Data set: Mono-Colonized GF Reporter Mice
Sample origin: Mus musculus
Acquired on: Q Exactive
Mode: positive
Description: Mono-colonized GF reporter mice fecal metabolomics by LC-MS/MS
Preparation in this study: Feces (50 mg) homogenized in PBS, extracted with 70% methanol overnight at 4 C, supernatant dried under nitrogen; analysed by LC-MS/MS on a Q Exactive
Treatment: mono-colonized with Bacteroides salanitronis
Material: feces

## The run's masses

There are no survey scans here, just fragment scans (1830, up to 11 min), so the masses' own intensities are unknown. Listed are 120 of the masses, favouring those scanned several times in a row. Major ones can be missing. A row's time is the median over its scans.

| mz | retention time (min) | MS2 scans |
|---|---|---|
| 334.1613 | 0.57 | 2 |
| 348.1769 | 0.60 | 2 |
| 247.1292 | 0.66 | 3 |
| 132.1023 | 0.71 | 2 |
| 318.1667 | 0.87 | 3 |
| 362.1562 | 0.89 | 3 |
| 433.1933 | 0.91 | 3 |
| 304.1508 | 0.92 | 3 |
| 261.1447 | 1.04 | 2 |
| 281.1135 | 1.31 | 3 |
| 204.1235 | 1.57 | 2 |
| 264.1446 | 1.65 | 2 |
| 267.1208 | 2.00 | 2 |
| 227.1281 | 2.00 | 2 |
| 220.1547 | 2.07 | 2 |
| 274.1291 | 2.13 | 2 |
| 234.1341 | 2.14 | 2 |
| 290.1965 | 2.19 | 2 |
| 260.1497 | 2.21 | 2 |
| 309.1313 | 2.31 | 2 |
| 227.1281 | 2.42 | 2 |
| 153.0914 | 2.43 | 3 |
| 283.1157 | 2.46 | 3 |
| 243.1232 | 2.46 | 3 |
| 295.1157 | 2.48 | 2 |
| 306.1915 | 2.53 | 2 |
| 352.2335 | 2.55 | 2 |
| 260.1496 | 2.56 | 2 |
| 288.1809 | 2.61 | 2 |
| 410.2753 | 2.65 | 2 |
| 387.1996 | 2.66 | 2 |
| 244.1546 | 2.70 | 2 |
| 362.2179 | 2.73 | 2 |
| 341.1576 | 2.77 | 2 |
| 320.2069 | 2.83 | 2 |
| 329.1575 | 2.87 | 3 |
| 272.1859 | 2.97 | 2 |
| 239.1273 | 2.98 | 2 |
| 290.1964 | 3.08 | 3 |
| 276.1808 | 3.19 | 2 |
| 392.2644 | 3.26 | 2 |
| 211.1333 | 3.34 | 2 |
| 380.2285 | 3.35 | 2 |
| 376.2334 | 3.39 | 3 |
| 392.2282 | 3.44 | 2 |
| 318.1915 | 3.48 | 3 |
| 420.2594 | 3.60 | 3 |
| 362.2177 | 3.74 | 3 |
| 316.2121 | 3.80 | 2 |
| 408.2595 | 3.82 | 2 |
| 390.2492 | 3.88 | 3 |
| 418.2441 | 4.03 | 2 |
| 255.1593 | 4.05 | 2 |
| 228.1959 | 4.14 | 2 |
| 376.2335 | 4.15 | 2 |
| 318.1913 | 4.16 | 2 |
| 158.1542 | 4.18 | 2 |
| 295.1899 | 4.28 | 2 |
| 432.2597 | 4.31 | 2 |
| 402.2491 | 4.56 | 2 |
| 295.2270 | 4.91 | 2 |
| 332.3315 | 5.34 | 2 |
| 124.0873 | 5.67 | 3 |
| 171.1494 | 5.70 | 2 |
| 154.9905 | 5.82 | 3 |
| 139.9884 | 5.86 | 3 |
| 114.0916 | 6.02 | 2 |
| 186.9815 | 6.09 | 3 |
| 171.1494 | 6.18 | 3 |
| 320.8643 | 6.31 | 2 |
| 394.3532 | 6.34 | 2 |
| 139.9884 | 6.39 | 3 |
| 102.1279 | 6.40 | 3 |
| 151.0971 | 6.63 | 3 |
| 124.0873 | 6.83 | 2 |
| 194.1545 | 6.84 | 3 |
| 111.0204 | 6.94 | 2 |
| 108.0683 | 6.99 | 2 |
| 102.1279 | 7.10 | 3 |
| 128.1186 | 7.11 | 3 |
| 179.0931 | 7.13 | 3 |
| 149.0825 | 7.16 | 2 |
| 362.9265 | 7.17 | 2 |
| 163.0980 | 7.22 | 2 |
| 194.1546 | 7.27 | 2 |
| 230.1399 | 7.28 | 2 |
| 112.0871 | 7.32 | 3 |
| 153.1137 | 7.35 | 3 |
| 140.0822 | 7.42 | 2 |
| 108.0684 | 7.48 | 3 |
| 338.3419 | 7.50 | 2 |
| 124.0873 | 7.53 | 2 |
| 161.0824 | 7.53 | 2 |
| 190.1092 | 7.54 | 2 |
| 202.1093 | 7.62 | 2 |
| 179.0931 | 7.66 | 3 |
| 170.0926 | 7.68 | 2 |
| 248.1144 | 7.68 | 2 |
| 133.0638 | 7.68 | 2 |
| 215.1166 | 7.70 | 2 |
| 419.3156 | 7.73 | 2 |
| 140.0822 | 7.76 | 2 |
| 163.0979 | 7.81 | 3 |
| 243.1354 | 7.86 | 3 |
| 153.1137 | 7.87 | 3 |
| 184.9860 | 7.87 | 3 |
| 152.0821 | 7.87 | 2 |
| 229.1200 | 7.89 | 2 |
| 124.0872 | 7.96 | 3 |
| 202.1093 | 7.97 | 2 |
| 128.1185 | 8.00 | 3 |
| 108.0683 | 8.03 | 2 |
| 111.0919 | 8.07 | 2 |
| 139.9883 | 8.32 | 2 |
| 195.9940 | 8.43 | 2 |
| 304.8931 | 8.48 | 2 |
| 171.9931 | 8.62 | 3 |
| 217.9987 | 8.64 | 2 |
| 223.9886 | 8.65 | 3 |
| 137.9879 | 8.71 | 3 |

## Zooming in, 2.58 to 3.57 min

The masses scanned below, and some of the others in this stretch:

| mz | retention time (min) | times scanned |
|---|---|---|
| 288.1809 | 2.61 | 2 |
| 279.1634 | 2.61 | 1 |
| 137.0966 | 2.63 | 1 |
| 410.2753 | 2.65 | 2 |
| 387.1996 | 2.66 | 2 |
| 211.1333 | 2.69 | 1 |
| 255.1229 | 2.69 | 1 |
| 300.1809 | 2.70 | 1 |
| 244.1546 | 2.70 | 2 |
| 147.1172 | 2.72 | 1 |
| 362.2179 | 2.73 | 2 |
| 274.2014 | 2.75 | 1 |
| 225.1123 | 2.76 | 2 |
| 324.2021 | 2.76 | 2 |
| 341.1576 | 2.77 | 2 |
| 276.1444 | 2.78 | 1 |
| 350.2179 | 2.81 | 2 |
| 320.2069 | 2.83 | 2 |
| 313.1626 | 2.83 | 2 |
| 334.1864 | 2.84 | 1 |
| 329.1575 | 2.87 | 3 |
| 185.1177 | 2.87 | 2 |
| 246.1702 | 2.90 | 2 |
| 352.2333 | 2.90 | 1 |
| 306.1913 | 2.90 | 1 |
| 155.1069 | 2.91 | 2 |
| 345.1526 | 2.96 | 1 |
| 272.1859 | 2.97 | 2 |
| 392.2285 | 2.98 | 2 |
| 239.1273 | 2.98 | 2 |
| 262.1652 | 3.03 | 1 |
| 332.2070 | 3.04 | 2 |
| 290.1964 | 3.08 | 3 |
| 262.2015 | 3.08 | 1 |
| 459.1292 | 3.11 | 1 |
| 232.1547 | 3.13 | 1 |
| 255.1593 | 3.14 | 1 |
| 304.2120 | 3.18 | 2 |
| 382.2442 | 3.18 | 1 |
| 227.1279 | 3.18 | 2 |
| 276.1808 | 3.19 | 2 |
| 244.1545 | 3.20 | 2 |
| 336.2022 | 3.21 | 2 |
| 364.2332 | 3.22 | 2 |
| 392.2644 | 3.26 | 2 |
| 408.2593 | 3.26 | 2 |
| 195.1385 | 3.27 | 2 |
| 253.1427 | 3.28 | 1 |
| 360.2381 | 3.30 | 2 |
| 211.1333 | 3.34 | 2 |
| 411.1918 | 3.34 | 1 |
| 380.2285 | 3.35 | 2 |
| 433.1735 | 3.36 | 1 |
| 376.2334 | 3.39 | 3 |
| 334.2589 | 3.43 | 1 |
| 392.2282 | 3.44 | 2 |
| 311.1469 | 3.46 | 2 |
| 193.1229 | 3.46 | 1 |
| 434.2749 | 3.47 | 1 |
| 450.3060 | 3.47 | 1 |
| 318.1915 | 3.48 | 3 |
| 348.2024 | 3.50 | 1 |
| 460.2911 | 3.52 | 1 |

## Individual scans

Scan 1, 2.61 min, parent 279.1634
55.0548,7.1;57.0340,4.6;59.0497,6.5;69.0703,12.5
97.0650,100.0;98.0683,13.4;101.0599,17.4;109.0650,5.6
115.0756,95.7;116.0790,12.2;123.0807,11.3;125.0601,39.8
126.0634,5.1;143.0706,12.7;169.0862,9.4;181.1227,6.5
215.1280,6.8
Likely formula C12H20O6 ([M+NH4]+, ion C12H24NO6+). The selected precursor is its M+1 isotope peak.

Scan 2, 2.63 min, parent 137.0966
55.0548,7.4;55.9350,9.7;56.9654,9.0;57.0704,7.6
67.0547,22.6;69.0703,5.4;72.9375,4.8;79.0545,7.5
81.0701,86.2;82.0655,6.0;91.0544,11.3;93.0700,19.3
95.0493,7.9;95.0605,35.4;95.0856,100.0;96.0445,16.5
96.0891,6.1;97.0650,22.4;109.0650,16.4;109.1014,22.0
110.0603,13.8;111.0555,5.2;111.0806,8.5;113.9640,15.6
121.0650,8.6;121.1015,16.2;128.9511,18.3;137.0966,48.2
Ion formula C9H13O+; adduct and structure open.
Assigned peaks:
137.0966 precursor
121.0650 C8H9O+
111.0806 C7H11O+
109.1014 C8H13+
109.0650 C7H9O+
97.0650 C6H9O+
95.0856 C7H11+
95.0493 C6H7O+
93.0700 C7H9+
91.0544 C7H7+
81.0701 C6H9+
79.0545 C6H7+
69.0703 C5H9+
67.0547 C5H7+
57.0704 C4H9+
55.0548 C4H7+

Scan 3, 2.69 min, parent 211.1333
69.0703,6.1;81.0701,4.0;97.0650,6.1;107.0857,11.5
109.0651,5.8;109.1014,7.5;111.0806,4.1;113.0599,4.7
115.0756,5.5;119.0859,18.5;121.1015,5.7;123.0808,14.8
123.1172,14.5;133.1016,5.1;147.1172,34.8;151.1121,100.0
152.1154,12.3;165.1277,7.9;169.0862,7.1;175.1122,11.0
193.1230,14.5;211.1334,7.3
Ion formula C12H19O3+; adduct and structure open.
Assigned peaks:
211.1334 precursor
193.1230 C12H17O2+
175.1122 C12H15O+
169.0862 C9H13O3+
165.1277 C11H17O+
151.1121 C10H15O+
147.1172 C11H15+
133.1016 C10H13+
123.1172 C9H15+
121.1015 C9H13+
119.0859 C9H11+
115.0756 C6H11O2+
113.0599 C6H9O2+
111.0806 C7H11O+
109.1014 C8H13+
109.0651 C7H9O+
107.0857 C8H11+
97.0650 C6H9O+
81.0701 C6H9+
69.0703 C5H9+

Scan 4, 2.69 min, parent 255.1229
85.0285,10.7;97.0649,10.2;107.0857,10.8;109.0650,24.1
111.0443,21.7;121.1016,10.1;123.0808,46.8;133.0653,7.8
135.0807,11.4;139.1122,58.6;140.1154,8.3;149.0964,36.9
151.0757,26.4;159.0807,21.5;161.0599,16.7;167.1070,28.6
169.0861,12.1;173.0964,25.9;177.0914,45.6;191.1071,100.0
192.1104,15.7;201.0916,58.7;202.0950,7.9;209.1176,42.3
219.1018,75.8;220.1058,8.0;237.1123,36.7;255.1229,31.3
Ion formula C13H19O5+; adduct and structure open.
Assigned peaks:
255.1229 precursor
237.1123 C13H17O4+
219.1018 C13H15O3+
209.1176 C12H17O3+
201.0916 C13H13O2+
191.1071 C12H15O2+
177.0914 C11H13O2+
173.0964 C12H13O+
169.0861 C9H13O3+
167.1070 C10H15O2+
161.0599 C10H9O2+
159.0807 C11H11O+
151.0757 C9H11O2+
149.0964 C10H13O+
139.1122 C9H15O+
135.0807 C9H11O+
133.0653 C9H9O+
121.1016 C9H13+
111.0443 C6H7O2+
109.0650 C7H9O+
107.0857 C8H11+
97.0649 C6H9O+
85.0285 C4H5O2+

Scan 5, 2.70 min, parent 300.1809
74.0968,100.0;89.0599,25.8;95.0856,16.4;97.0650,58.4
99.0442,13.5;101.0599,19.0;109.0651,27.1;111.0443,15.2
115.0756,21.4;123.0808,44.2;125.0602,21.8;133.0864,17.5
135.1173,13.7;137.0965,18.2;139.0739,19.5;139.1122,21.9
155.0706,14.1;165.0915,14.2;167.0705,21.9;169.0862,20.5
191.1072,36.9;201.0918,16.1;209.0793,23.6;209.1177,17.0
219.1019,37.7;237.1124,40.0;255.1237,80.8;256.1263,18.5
Ion formula C15H26NO5+; adduct and structure open.
Assigned peaks:
255.1237 C13H19O5+
237.1124 C13H17O4+
219.1019 C13H15O3+
209.1177 C12H17O3+
201.0918 C13H13O2+
191.1072 C12H15O2+
169.0862 C9H13O3+
167.0705 C9H11O3+
165.0915 C10H13O2+
155.0706 C8H11O3+
139.1122 C9H15O+
137.0965 C9H13O+
135.1173 C10H15+
133.0864 C6H13O3+
125.0602 C7H9O2+
115.0756 C6H11O2+
111.0443 C6H7O2+
109.0651 C7H9O+
101.0599 C5H9O2+
99.0442 C5H7O2+
97.0650 C6H9O+
95.0856 C7H11+
89.0599 C4H9O2+

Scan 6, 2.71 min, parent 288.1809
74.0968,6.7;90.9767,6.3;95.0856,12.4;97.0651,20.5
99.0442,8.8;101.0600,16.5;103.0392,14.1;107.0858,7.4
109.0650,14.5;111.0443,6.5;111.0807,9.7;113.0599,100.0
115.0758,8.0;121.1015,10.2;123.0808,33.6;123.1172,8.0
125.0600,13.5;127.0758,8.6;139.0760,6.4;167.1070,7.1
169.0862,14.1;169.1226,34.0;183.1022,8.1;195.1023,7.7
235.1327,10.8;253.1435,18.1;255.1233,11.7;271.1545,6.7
Best ion formula, uncertain: C14H26NO5+.
Assigned peaks:
271.1545 C14H23O5+
253.1435 C14H21O4+
235.1327 C14H19O3+
195.1023 C11H15O3+
183.1022 C10H15O3+
169.1226 C10H17O2+
169.0862 C9H13O3+
167.1070 C10H15O2+
139.0760 C8H11O2+
127.0758 C7H11O2+
125.0600 C7H9O2+
123.1172 C9H15+
121.1015 C9H13+
115.0758 C6H11O2+
113.0599 C6H9O2+
111.0807 C7H11O+
111.0443 C6H7O2+
109.0650 C7H9O+
107.0858 C8H11+
103.0392 C4H7O3+
101.0600 C5H9O2+
99.0442 C5H7O2+
97.0651 C6H9O+
95.0856 C7H11+

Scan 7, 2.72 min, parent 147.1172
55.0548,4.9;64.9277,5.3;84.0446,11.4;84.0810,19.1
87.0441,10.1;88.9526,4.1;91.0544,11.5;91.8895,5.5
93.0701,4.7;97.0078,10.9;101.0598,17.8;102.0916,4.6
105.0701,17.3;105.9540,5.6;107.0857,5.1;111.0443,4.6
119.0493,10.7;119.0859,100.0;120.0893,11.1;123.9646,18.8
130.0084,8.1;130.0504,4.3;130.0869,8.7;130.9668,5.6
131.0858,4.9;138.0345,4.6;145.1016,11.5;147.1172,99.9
Mass differences fit C2H4 to 119.0859, C3H6 to 105.0701, C4H8 to 91.0544. Fragments with one fitting formula: 145.1016 C11H13+, 119.0859 C9H11+, 107.0857 C8H11+, 105.0701 C8H9+, 91.0544 C7H7+.

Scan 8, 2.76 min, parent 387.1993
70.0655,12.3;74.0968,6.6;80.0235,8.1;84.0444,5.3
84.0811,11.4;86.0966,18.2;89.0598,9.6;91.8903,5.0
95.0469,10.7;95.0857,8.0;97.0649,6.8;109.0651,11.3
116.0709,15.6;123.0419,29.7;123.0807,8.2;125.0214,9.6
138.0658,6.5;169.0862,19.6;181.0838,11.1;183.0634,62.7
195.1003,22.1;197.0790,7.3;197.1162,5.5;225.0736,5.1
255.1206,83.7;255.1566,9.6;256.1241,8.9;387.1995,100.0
Mass differences fit C5H8O4 to 255.1566. Fragments with one fitting formula: 116.0709 C5H10NO2+, 109.0651 C7H9O+, 97.0649 C6H9O+, 95.0857 C7H11+, 89.0598 C4H9O2+, 86.0966 C5H12N+, 84.0811 C5H10N+, 84.0444 C4H6NO+, 74.0968 C4H12N+, 70.0655 C4H8N+. Possible markers: 86.0966 (leucine or isoleucine immonium).

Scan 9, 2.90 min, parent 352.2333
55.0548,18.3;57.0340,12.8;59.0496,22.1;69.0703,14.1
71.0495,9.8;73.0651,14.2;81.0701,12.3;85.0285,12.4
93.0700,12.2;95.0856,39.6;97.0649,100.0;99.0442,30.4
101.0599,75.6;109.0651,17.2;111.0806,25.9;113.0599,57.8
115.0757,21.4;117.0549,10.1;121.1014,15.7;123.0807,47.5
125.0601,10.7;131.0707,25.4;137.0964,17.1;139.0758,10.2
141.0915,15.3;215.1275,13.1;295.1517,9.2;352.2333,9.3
Likely formula C16H30O7 ([M+NH4]+, ion C16H34NO7+).
Assigned peaks:
352.2333 precursor
141.0915 C8H13O2+
139.0758 C8H11O2+
137.0964 C9H13O+
131.0707 C6H11O3+
125.0601 C7H9O2+
121.1014 C9H13+
117.0549 C5H9O3+
115.0757 C6H11O2+
113.0599 C6H9O2+
111.0806 C7H11O+
109.0651 C7H9O+
101.0599 C5H9O2+
99.0442 C5H7O2+
97.0649 C6H9O+
95.0856 C7H11+
93.0700 C7H9+
85.0285 C4H5O2+
81.0701 C6H9+
73.0651 C4H9O+
71.0495 C4H7O+
69.0703 C5H9+
59.0496 C3H7O+
57.0340 C3H5O+
55.0548 C4H7+

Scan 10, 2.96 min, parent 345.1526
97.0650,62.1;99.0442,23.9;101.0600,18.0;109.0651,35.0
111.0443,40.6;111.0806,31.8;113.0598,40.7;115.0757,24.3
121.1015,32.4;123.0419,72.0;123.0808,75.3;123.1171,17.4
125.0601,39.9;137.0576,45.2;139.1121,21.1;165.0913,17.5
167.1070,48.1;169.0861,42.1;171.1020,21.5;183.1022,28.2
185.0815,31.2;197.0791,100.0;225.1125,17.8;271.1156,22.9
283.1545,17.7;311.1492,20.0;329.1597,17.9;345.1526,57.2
Fragments with one fitting formula: 171.1020 C9H15O3+, 139.1121 C9H15O+, 125.0601 C7H9O2+, 123.1171 C9H15+, 121.1015 C9H13+, 115.0757 C6H11O2+, 113.0598 C6H9O2+, 111.0806 C7H11O+, 111.0443 C6H7O2+, 109.0651 C7H9O+, 101.0600 C5H9O2+, 99.0442 C5H7O2+, 97.0650 C6H9O+.

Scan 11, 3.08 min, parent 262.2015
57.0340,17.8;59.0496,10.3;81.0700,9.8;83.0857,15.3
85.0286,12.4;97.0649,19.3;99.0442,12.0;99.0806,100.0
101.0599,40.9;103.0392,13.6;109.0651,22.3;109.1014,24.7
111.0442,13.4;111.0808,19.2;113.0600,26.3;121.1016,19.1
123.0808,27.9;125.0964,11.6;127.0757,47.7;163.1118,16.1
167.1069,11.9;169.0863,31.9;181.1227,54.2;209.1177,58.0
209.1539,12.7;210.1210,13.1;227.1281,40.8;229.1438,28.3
Likely formula C13H24O4 ([M+NH4]+, ion C13H28NO4+).
Assigned peaks:
209.1539 C13H21O2+
181.1227 C11H17O2+
167.1069 C10H15O2+
163.1118 C11H15O+
127.0757 C7H11O2+
125.0964 C8H13O+
121.1016 C9H13+
113.0600 C6H9O2+
111.0808 C7H11O+
111.0442 C6H7O2+
109.1014 C8H13+
109.0651 C7H9O+
103.0392 C4H7O3+
101.0599 C5H9O2+
99.0806 C6H11O+
99.0442 C5H7O2+
97.0649 C6H9O+
85.0286 C4H5O2+
83.0857 C6H11+
81.0700 C6H9+
59.0496 C3H7O+
57.0340 C3H5O+

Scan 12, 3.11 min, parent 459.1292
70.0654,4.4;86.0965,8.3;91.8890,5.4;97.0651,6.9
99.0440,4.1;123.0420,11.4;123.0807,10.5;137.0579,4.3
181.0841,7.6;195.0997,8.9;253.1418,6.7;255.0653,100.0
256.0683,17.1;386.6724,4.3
Best ion formula, uncertain: C23H23O10+. Likely class: Flavonoids.
Assigned peaks:
255.0653 C15H11O4+
99.0440 C5H7O2+
97.0651 C6H9O+
Chance of each structure:
Chrysin 7-(4''-acetylglucoside), CC(=O)OC1C(CO)OC(Oc2cc(O)c3c(=O)cc(-c4ccccc4)oc3c2)C(O)C1O as [M+H]+, p=17%
CC(=O)OCC1OC(Oc2cc(O)c3c(=O)cc(-c4ccccc4)oc3c2)C(O)C(O)C1O as [M+H]+, p=7%
CC(=O)OCC1OC(Oc2cc3ccc(O)cc3[o+]c2-c2ccc(O)cc2)C(O)C(O)C1O as [M]+, p=3%
not listed, p=73%

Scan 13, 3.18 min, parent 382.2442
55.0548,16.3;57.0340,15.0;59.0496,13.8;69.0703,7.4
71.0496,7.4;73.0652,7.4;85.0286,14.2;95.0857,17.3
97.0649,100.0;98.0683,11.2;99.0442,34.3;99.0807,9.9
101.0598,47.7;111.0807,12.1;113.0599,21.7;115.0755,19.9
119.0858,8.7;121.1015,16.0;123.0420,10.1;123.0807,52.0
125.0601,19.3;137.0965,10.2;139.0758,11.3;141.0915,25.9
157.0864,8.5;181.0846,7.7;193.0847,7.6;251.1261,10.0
Likely formula C17H32O8 ([M+NH4]+, ion C17H36NO8+).
Assigned peaks:
157.0864 C8H13O3+
141.0915 C8H13O2+
139.0758 C8H11O2+
137.0965 C9H13O+
125.0601 C7H9O2+
121.1015 C9H13+
119.0858 C9H11+
115.0755 C6H11O2+
113.0599 C6H9O2+
111.0807 C7H11O+
101.0598 C5H9O2+
99.0807 C6H11O+
99.0442 C5H7O2+
97.0649 C6H9O+
95.0857 C7H11+
85.0286 C4H5O2+
73.0652 C4H9O+
71.0496 C4H7O+
69.0703 C5H9+
59.0496 C3H7O+
57.0340 C3H5O+
55.0548 C4H7+

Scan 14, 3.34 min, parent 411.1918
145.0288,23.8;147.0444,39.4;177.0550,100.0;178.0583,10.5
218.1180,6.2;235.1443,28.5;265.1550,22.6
[M+H]+ of C23H26N2O5, probably COc1cc(C=CC(=O)NCCCCNC(=O)C=Cc2ccc(O)cc2)ccc1O.
Assigned peaks:
265.1550 C14H21N2O3+
235.1443 C13H19N2O2+ (piece *NCCCCNC(=O)C=Cc1ccc(O)cc1)
218.1180 C13H16NO2+ (piece *CCCCNC(=O)C=Cc1ccc(O)cc1)
177.0550 C10H9O3+ feruloyl acylium
147.0444 C9H7O2+ coumaroyl acylium
145.0288 C9H5O2+
Chance of each structure for C23H26N2O5 [M+H]+:
COc1cc(C=CC(=O)NCCCCNC(=O)C=Cc2ccc(O)cc2)ccc1O, p=72%
Coumaroyl feruloylputrescine, COc1cc(C=CC(=O)N(CCCCN)C(=O)C=Cc2ccc(O)cc2)ccc1O, p=4%
not listed, p=24%

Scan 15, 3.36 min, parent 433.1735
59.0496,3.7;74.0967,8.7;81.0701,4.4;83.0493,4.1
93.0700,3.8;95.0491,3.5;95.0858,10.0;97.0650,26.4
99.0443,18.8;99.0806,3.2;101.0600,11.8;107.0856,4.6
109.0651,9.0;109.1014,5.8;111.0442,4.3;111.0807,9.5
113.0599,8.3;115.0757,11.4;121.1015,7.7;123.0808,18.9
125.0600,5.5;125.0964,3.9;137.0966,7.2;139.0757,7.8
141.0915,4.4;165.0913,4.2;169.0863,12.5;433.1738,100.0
Comes out with scan 14, and the two masses fit one molecule, C23H26N2O5, as [M+H]+ there and [M+Na]+ here. [M+Na]+ of C23H26N2O5; best candidate, uncertain: COc1cc(C=CC(=O)NCCCCNC(=O)C=Cc2ccc(O)cc2)ccc1O. Likely class: Cinnamic acids and derivatives. This ion alone may not settle the call.
Assigned peaks:
433.1738 precursor
169.0863 C9H13O3+
165.0913 C10H13O2+
141.0915 C8H13O2+
139.0757 C8H11O2+
137.0966 C9H13O+
125.0964 C8H13O+
125.0600 C7H9O2+
121.1015 C9H13+
115.0757 C6H11O2+
113.0599 C6H9O2+
111.0807 C7H11O+
111.0442 C6H7O2+
109.1014 C8H13+
109.0651 C7H9O+
107.0856 C8H11+
101.0600 C5H9O2+
99.0806 C6H11O+
99.0443 C5H7O2+
97.0650 C6H9O+
95.0858 C7H11+
95.0491 C6H7O+
93.0700 C7H9+
83.0493 C5H7O+
81.0701 C6H9+
74.0967 C4H12N+
59.0496 C3H7O+

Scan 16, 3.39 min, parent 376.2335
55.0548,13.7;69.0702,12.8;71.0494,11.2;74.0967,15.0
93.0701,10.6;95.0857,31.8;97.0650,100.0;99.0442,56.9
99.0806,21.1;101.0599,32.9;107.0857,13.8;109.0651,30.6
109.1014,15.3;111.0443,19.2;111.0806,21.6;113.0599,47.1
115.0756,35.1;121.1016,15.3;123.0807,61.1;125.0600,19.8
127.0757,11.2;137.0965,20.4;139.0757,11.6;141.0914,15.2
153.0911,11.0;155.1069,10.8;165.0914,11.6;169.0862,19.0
Best ion formula, uncertain: C18H34NO7+.
Assigned peaks:
169.0862 C9H13O3+
165.0914 C10H13O2+
155.1069 C9H15O2+
153.0911 C9H13O2+
141.0914 C8H13O2+
139.0757 C8H11O2+
137.0965 C9H13O+
127.0757 C7H11O2+
125.0600 C7H9O2+
121.1016 C9H13+
115.0756 C6H11O2+
113.0599 C6H9O2+
111.0806 C7H11O+
111.0443 C6H7O2+
109.1014 C8H13+
109.0651 C7H9O+
107.0857 C8H11+
101.0599 C5H9O2+
99.0806 C6H11O+
99.0442 C5H7O2+
97.0650 C6H9O+
95.0857 C7H11+
93.0701 C7H9+
71.0494 C4H7O+
69.0702 C5H9+
55.0548 C4H7+

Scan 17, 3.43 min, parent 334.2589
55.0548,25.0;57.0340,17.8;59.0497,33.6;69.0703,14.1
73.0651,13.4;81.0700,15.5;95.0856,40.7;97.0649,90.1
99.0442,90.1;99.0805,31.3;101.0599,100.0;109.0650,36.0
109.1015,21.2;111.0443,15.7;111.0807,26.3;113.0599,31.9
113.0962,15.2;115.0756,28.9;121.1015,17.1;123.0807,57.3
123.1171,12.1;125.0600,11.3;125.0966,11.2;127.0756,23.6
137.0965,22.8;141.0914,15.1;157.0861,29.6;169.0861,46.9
Tentative formulas, best first: C17H36NO5+ 0.87. If C17H36NO5+: assigned ions: 169.0861 C9H13O3+, 157.0861 C8H13O3+, 141.0914 C8H13O2+, 137.0965 C9H13O+, 127.0756 C7H11O2+, 125.0966 C8H13O+, 125.0600 C7H9O2+, 123.1171 C9H15+, 121.1015 C9H13+, 115.0756 C6H11O2+, 113.0962 C7H13O+, 113.0599 C6H9O2+, 111.0807 C7H11O+, 111.0443 C6H7O2+, 109.1015 C8H13+, 109.0650 C7H9O+, 101.0599 C5H9O2+, 99.0805 C6H11O+, 99.0442 C5H7O2+, 97.0649 C6H9O+, 95.0856 C7H11+, 81.0700 C6H9+, 73.0651 C4H9O+, 69.0703 C5H9+, 59.0497 C3H7O+, 57.0340 C3H5O+, 55.0548 C4H7+.

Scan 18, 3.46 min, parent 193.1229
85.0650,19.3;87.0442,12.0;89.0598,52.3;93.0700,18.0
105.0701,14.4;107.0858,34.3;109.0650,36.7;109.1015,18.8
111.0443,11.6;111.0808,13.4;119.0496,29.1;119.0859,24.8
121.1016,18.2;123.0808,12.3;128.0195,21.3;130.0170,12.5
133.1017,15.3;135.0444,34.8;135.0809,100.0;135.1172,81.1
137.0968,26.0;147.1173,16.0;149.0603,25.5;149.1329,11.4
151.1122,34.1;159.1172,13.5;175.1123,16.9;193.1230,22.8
Likely formula C12H16O2 ([M+H]+, ion C12H17O2+).
Assigned peaks:
193.1230 precursor
175.1123 C12H15O+
151.1122 C10H15O+
149.1329 C11H17+
149.0603 C9H9O2+
147.1173 C11H15+
137.0968 C9H13O+
135.1172 C10H15+
135.0809 C9H11O+
135.0444 C8H7O2+
133.1017 C10H13+
121.1016 C9H13+
119.0859 C9H11+
119.0496 C8H7O+
111.0808 C7H11O+
111.0443 C6H7O2+
109.1015 C8H13+
109.0650 C7H9O+
107.0858 C8H11+
105.0701 C8H9+
93.0700 C7H9+
87.0442 C4H7O2+
85.0650 C5H9O+

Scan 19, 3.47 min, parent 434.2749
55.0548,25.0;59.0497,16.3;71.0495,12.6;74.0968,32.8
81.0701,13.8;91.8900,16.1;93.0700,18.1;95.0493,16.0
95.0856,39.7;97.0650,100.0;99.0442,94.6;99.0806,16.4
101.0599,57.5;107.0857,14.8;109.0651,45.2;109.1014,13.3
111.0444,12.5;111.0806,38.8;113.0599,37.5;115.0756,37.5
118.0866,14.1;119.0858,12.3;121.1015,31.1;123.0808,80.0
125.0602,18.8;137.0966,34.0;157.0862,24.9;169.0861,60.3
Best ion formula, uncertain: C21H40NO8+.
Assigned peaks:
169.0861 C9H13O3+
157.0862 C8H13O3+
137.0966 C9H13O+
125.0602 C7H9O2+
121.1015 C9H13+
119.0858 C9H11+
115.0756 C6H11O2+
113.0599 C6H9O2+
111.0806 C7H11O+
111.0444 C6H7O2+
109.1014 C8H13+
109.0651 C7H9O+
107.0857 C8H11+
101.0599 C5H9O2+
99.0806 C6H11O+
99.0442 C5H7O2+
97.0650 C6H9O+
95.0856 C7H11+
95.0493 C6H7O+
93.0700 C7H9+
81.0701 C6H9+
71.0495 C4H7O+
59.0497 C3H7O+
55.0548 C4H7+

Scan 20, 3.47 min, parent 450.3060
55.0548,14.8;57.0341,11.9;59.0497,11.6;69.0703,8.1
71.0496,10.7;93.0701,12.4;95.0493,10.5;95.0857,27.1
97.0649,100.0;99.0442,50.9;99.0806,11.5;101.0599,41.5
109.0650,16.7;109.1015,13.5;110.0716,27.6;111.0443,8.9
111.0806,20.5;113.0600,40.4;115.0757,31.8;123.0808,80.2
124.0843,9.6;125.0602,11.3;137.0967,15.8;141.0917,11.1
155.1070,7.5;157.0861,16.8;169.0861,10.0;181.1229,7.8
Tentative formulas, best first: C22H44NO8+ 0.72. If C22H44NO8+: assigned product ions: 181.1229 C11H17O2+, 169.0861 C9H13O3+, 157.0861 C8H13O3+, 155.1070 C9H15O2+, 141.0917 C8H13O2+, 137.0967 C9H13O+, 125.0602 C7H9O2+, 115.0757 C6H11O2+, 113.0600 C6H9O2+, 111.0806 C7H11O+, 111.0443 C6H7O2+, 109.1015 C8H13+, 109.0650 C7H9O+, 101.0599 C5H9O2+, 99.0806 C6H11O+, 99.0442 C5H7O2+, 97.0649 C6H9O+, 95.0857 C7H11+, 95.0493 C6H7O+, 93.0701 C7H9+, 71.0496 C4H7O+, 69.0703 C5H9+, 59.0497 C3H7O+, 57.0341 C3H5O+, 55.0548 C4H7+.

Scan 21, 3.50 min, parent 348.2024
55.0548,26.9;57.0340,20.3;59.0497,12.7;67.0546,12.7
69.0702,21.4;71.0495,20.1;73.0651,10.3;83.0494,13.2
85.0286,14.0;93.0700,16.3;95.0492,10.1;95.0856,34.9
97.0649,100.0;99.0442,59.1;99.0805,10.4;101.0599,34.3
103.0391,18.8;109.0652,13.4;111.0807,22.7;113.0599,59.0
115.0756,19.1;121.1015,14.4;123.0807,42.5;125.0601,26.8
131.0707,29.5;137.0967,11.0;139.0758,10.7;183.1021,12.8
Ion formula C16H30NO7+; adduct and structure open.
Assigned peaks:
183.1021 C10H15O3+
139.0758 C8H11O2+
137.0967 C9H13O+
131.0707 C6H11O3+
125.0601 C7H9O2+
121.1015 C9H13+
115.0756 C6H11O2+
113.0599 C6H9O2+
111.0807 C7H11O+
109.0652 C7H9O+
103.0391 C4H7O3+
101.0599 C5H9O2+
99.0805 C6H11O+
99.0442 C5H7O2+
97.0649 C6H9O+
95.0856 C7H11+
95.0492 C6H7O+
93.0700 C7H9+
85.0286 C4H5O2+
83.0494 C5H7O+
73.0651 C4H9O+
71.0495 C4H7O+
69.0702 C5H9+
67.0546 C5H7+
59.0497 C3H7O+
57.0340 C3H5O+
55.0548 C4H7+

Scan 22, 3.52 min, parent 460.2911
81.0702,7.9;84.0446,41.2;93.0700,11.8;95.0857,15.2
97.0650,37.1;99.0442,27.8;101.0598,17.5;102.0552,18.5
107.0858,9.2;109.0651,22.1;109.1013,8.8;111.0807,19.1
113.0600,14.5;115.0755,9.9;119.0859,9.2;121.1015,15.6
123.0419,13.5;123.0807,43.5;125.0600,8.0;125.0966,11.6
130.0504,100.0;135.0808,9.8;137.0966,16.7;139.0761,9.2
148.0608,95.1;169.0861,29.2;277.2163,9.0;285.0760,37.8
Likely formula C23H41NO8 ([M+H]+, ion C23H42NO8+).
Assigned peaks:
277.2163 C18H29O2+
169.0861 C9H13O3+
148.0608 C5H10NO4+
139.0761 C8H11O2+
137.0966 C9H13O+
135.0808 C9H11O+
130.0504 C5H8NO3+
125.0966 C8H13O+
125.0600 C7H9O2+
121.1015 C9H13+
119.0859 C9H11+
115.0755 C6H11O2+
113.0600 C6H9O2+
111.0807 C7H11O+
109.1013 C8H13+
109.0651 C7H9O+
107.0858 C8H11+
102.0552 C4H8NO2+
101.0598 C5H9O2+
99.0442 C5H7O2+
97.0650 C6H9O+
95.0857 C7H11+
93.0700 C7H9+
84.0446 C4H6NO+
81.0702 C6H9+

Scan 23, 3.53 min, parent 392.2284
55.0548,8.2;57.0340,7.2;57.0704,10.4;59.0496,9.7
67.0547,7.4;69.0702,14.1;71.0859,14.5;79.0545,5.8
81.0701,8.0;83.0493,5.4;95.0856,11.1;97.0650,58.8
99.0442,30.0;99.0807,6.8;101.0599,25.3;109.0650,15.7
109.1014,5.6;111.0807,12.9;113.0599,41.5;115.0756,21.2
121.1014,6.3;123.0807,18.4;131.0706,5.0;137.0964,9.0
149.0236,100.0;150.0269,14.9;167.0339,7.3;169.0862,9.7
Likely formula C18H30O8 ([M+NH4]+, ion C18H34NO8+).
Assigned peaks:
169.0862 C9H13O3+
167.0339 C8H7O4+
149.0236 C8H5O3+
137.0964 C9H13O+
131.0706 C6H11O3+
121.1014 C9H13+
115.0756 C6H11O2+
113.0599 C6H9O2+
111.0807 C7H11O+
109.1014 C8H13+
109.0650 C7H9O+
101.0599 C5H9O2+
99.0807 C6H11O+
99.0442 C5H7O2+
97.0650 C6H9O+
95.0856 C7H11+
83.0493 C5H7O+
81.0701 C6H9+
79.0545 C6H7+
71.0859 C5H11+
69.0702 C5H9+
67.0547 C5H7+
59.0496 C3H7O+
57.0704 C4H9+
57.0340 C3H5O+
55.0548 C4H7+

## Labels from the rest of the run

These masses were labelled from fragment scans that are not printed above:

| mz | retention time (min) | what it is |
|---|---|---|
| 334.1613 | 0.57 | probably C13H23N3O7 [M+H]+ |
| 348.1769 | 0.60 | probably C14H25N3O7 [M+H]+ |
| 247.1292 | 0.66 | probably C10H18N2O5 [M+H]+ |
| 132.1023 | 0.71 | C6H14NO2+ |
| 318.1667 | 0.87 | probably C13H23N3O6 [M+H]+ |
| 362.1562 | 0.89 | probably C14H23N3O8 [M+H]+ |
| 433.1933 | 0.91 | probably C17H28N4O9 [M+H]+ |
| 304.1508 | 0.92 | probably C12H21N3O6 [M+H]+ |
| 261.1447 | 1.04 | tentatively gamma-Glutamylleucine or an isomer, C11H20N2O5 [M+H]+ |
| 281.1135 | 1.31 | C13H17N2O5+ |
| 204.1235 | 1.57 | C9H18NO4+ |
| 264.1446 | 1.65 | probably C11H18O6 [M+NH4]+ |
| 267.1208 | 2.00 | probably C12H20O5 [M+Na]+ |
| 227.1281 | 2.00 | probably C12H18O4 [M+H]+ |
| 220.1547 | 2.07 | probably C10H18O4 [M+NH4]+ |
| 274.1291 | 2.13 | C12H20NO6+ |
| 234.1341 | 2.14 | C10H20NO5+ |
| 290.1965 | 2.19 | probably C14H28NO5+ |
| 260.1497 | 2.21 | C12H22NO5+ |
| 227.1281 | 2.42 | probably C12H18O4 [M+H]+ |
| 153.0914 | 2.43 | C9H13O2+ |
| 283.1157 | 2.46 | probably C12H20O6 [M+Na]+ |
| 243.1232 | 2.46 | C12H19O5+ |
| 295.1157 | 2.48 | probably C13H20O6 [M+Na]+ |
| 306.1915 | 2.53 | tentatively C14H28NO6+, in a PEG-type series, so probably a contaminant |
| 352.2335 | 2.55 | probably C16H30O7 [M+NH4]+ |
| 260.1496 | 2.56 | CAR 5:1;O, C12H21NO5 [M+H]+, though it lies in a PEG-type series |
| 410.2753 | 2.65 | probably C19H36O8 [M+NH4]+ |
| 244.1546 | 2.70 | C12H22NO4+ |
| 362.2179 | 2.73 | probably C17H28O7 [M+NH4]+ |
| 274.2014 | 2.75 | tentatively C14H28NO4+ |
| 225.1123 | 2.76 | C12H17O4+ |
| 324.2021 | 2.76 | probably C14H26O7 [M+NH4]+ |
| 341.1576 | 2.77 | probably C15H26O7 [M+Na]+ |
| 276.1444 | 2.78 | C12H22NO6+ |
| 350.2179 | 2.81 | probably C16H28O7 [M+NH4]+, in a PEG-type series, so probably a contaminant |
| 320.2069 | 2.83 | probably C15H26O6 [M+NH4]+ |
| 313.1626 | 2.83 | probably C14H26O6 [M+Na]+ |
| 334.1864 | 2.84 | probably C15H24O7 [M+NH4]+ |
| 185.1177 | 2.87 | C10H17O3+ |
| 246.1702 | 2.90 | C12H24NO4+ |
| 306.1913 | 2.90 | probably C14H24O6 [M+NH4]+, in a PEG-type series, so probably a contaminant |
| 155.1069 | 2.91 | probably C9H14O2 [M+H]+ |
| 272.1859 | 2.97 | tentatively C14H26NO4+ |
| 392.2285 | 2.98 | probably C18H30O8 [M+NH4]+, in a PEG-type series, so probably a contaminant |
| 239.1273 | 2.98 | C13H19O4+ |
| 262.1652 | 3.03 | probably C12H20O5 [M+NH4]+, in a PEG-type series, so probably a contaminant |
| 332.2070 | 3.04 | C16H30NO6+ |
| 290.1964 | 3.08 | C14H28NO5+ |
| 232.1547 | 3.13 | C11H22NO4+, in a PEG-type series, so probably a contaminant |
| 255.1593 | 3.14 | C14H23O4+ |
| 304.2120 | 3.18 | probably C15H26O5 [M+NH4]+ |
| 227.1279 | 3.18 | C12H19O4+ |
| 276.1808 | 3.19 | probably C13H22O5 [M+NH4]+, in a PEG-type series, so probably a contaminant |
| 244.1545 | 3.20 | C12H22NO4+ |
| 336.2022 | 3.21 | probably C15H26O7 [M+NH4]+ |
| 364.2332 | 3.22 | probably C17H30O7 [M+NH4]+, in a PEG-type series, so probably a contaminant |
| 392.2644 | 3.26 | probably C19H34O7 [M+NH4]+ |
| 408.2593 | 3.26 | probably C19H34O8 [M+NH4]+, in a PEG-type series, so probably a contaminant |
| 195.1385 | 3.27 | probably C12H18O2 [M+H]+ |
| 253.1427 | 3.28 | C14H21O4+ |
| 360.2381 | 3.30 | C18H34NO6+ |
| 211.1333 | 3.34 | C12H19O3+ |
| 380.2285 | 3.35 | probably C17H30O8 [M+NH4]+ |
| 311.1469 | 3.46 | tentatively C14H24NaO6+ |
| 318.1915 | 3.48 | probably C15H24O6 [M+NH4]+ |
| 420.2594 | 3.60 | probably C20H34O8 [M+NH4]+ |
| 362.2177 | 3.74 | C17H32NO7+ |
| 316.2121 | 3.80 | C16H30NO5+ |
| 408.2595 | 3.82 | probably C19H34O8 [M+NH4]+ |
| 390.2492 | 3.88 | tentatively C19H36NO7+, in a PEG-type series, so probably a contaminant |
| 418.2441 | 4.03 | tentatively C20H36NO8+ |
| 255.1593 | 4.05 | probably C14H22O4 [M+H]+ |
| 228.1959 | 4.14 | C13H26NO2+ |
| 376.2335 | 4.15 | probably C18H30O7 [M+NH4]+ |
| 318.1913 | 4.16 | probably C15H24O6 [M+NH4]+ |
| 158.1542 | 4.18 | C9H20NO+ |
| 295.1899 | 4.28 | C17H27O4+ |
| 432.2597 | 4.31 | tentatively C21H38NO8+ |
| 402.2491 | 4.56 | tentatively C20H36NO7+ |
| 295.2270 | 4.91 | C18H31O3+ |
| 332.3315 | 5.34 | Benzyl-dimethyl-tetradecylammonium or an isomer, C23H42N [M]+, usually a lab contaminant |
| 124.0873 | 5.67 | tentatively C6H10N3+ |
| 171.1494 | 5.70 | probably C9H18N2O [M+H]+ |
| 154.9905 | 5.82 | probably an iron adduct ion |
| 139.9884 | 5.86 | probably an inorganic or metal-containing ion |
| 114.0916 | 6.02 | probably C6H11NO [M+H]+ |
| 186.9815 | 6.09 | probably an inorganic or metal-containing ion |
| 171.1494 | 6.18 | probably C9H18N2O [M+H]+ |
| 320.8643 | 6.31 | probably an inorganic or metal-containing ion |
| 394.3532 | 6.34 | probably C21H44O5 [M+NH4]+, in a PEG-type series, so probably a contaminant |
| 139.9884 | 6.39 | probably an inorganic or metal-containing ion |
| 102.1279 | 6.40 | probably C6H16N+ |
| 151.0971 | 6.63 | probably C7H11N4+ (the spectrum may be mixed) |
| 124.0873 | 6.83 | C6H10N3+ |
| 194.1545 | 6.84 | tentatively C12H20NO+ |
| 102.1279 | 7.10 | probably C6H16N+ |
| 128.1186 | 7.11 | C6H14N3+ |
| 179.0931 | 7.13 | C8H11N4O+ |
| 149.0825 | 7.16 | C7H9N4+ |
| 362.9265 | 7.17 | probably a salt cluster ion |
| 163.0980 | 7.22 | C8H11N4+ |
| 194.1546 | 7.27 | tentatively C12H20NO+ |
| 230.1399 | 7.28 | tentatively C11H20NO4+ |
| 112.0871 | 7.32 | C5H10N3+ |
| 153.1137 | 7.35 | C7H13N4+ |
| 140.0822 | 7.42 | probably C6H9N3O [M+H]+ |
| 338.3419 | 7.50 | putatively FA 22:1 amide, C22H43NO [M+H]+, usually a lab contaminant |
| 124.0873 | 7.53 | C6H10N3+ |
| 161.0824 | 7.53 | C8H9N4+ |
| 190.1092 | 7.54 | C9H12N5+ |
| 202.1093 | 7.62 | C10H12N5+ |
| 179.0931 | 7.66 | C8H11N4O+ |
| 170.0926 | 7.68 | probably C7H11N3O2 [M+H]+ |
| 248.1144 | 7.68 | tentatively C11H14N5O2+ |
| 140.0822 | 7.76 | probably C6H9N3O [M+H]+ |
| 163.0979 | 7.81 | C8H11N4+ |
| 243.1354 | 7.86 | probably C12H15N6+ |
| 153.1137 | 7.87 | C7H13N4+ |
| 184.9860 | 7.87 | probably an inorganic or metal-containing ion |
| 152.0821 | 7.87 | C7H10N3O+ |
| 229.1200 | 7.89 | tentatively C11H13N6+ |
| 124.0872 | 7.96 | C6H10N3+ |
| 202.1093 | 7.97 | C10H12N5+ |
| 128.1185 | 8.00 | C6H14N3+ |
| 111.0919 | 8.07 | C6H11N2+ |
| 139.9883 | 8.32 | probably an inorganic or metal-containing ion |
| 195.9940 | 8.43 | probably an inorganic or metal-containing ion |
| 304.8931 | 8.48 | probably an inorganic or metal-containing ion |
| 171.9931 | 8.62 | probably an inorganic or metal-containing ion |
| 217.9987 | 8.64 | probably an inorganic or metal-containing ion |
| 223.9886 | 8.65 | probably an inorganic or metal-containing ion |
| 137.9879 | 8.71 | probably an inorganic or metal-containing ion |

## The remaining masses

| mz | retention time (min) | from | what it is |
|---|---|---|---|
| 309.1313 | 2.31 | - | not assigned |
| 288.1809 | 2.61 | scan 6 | tentatively C14H26NO5+ |
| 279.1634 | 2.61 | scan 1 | perhaps an isotope peak of C12H24NO6+ |
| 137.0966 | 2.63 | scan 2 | C9H13O+ |
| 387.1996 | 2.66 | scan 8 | not assigned |
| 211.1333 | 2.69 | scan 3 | C12H19O3+ |
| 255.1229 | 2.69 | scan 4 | C13H19O5+ |
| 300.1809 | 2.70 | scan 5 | C15H26NO5+ |
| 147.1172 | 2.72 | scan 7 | not assigned |
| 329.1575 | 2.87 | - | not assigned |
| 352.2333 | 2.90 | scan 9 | probably C16H30O7 [M+NH4]+ |
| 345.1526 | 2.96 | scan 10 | not assigned |
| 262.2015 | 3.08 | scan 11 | probably C13H24O4 [M+NH4]+ |
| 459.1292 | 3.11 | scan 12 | tentatively C23H23O10+ |
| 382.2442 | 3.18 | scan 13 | probably C17H32O8 [M+NH4]+ |
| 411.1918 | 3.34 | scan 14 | likely COc1cc(C=CC(=O)NCCCCNC(=O)C=Cc2ccc(O)cc2)ccc1O, C23H26N2O5 [M+H]+ |
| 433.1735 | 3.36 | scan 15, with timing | probably [M+Na]+ of the molecule that gives 411.1918 (C23H26N2O5) |
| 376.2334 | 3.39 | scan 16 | tentatively C18H34NO7+ |
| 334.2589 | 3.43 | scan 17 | not assigned |
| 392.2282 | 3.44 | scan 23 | probably C18H30O8 [M+NH4]+, in a PEG-type series, so probably a contaminant |
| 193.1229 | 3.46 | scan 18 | probably C12H16O2 [M+H]+ |
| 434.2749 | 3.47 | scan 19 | tentatively C21H40NO8+ |
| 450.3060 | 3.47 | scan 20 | not assigned |
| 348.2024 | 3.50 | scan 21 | C16H30NO7+, in a PEG-type series, so probably a contaminant |
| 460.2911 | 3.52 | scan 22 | probably C23H41NO8 [M+H]+ |
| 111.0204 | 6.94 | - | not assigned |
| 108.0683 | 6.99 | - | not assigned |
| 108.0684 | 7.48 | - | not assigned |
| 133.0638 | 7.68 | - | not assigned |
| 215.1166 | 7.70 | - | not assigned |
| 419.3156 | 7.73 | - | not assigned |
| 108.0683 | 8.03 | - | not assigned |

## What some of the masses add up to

- At 3.34 min, 2 masses probably come from one molecule, likely COc1cc(C=CC(=O)NCCCCNC(=O)C=Cc2ccc(O)cc2)ccc1O (C23H26N2O5): 411.1918 [M+H]+ and 433.1735 [M+Na]+.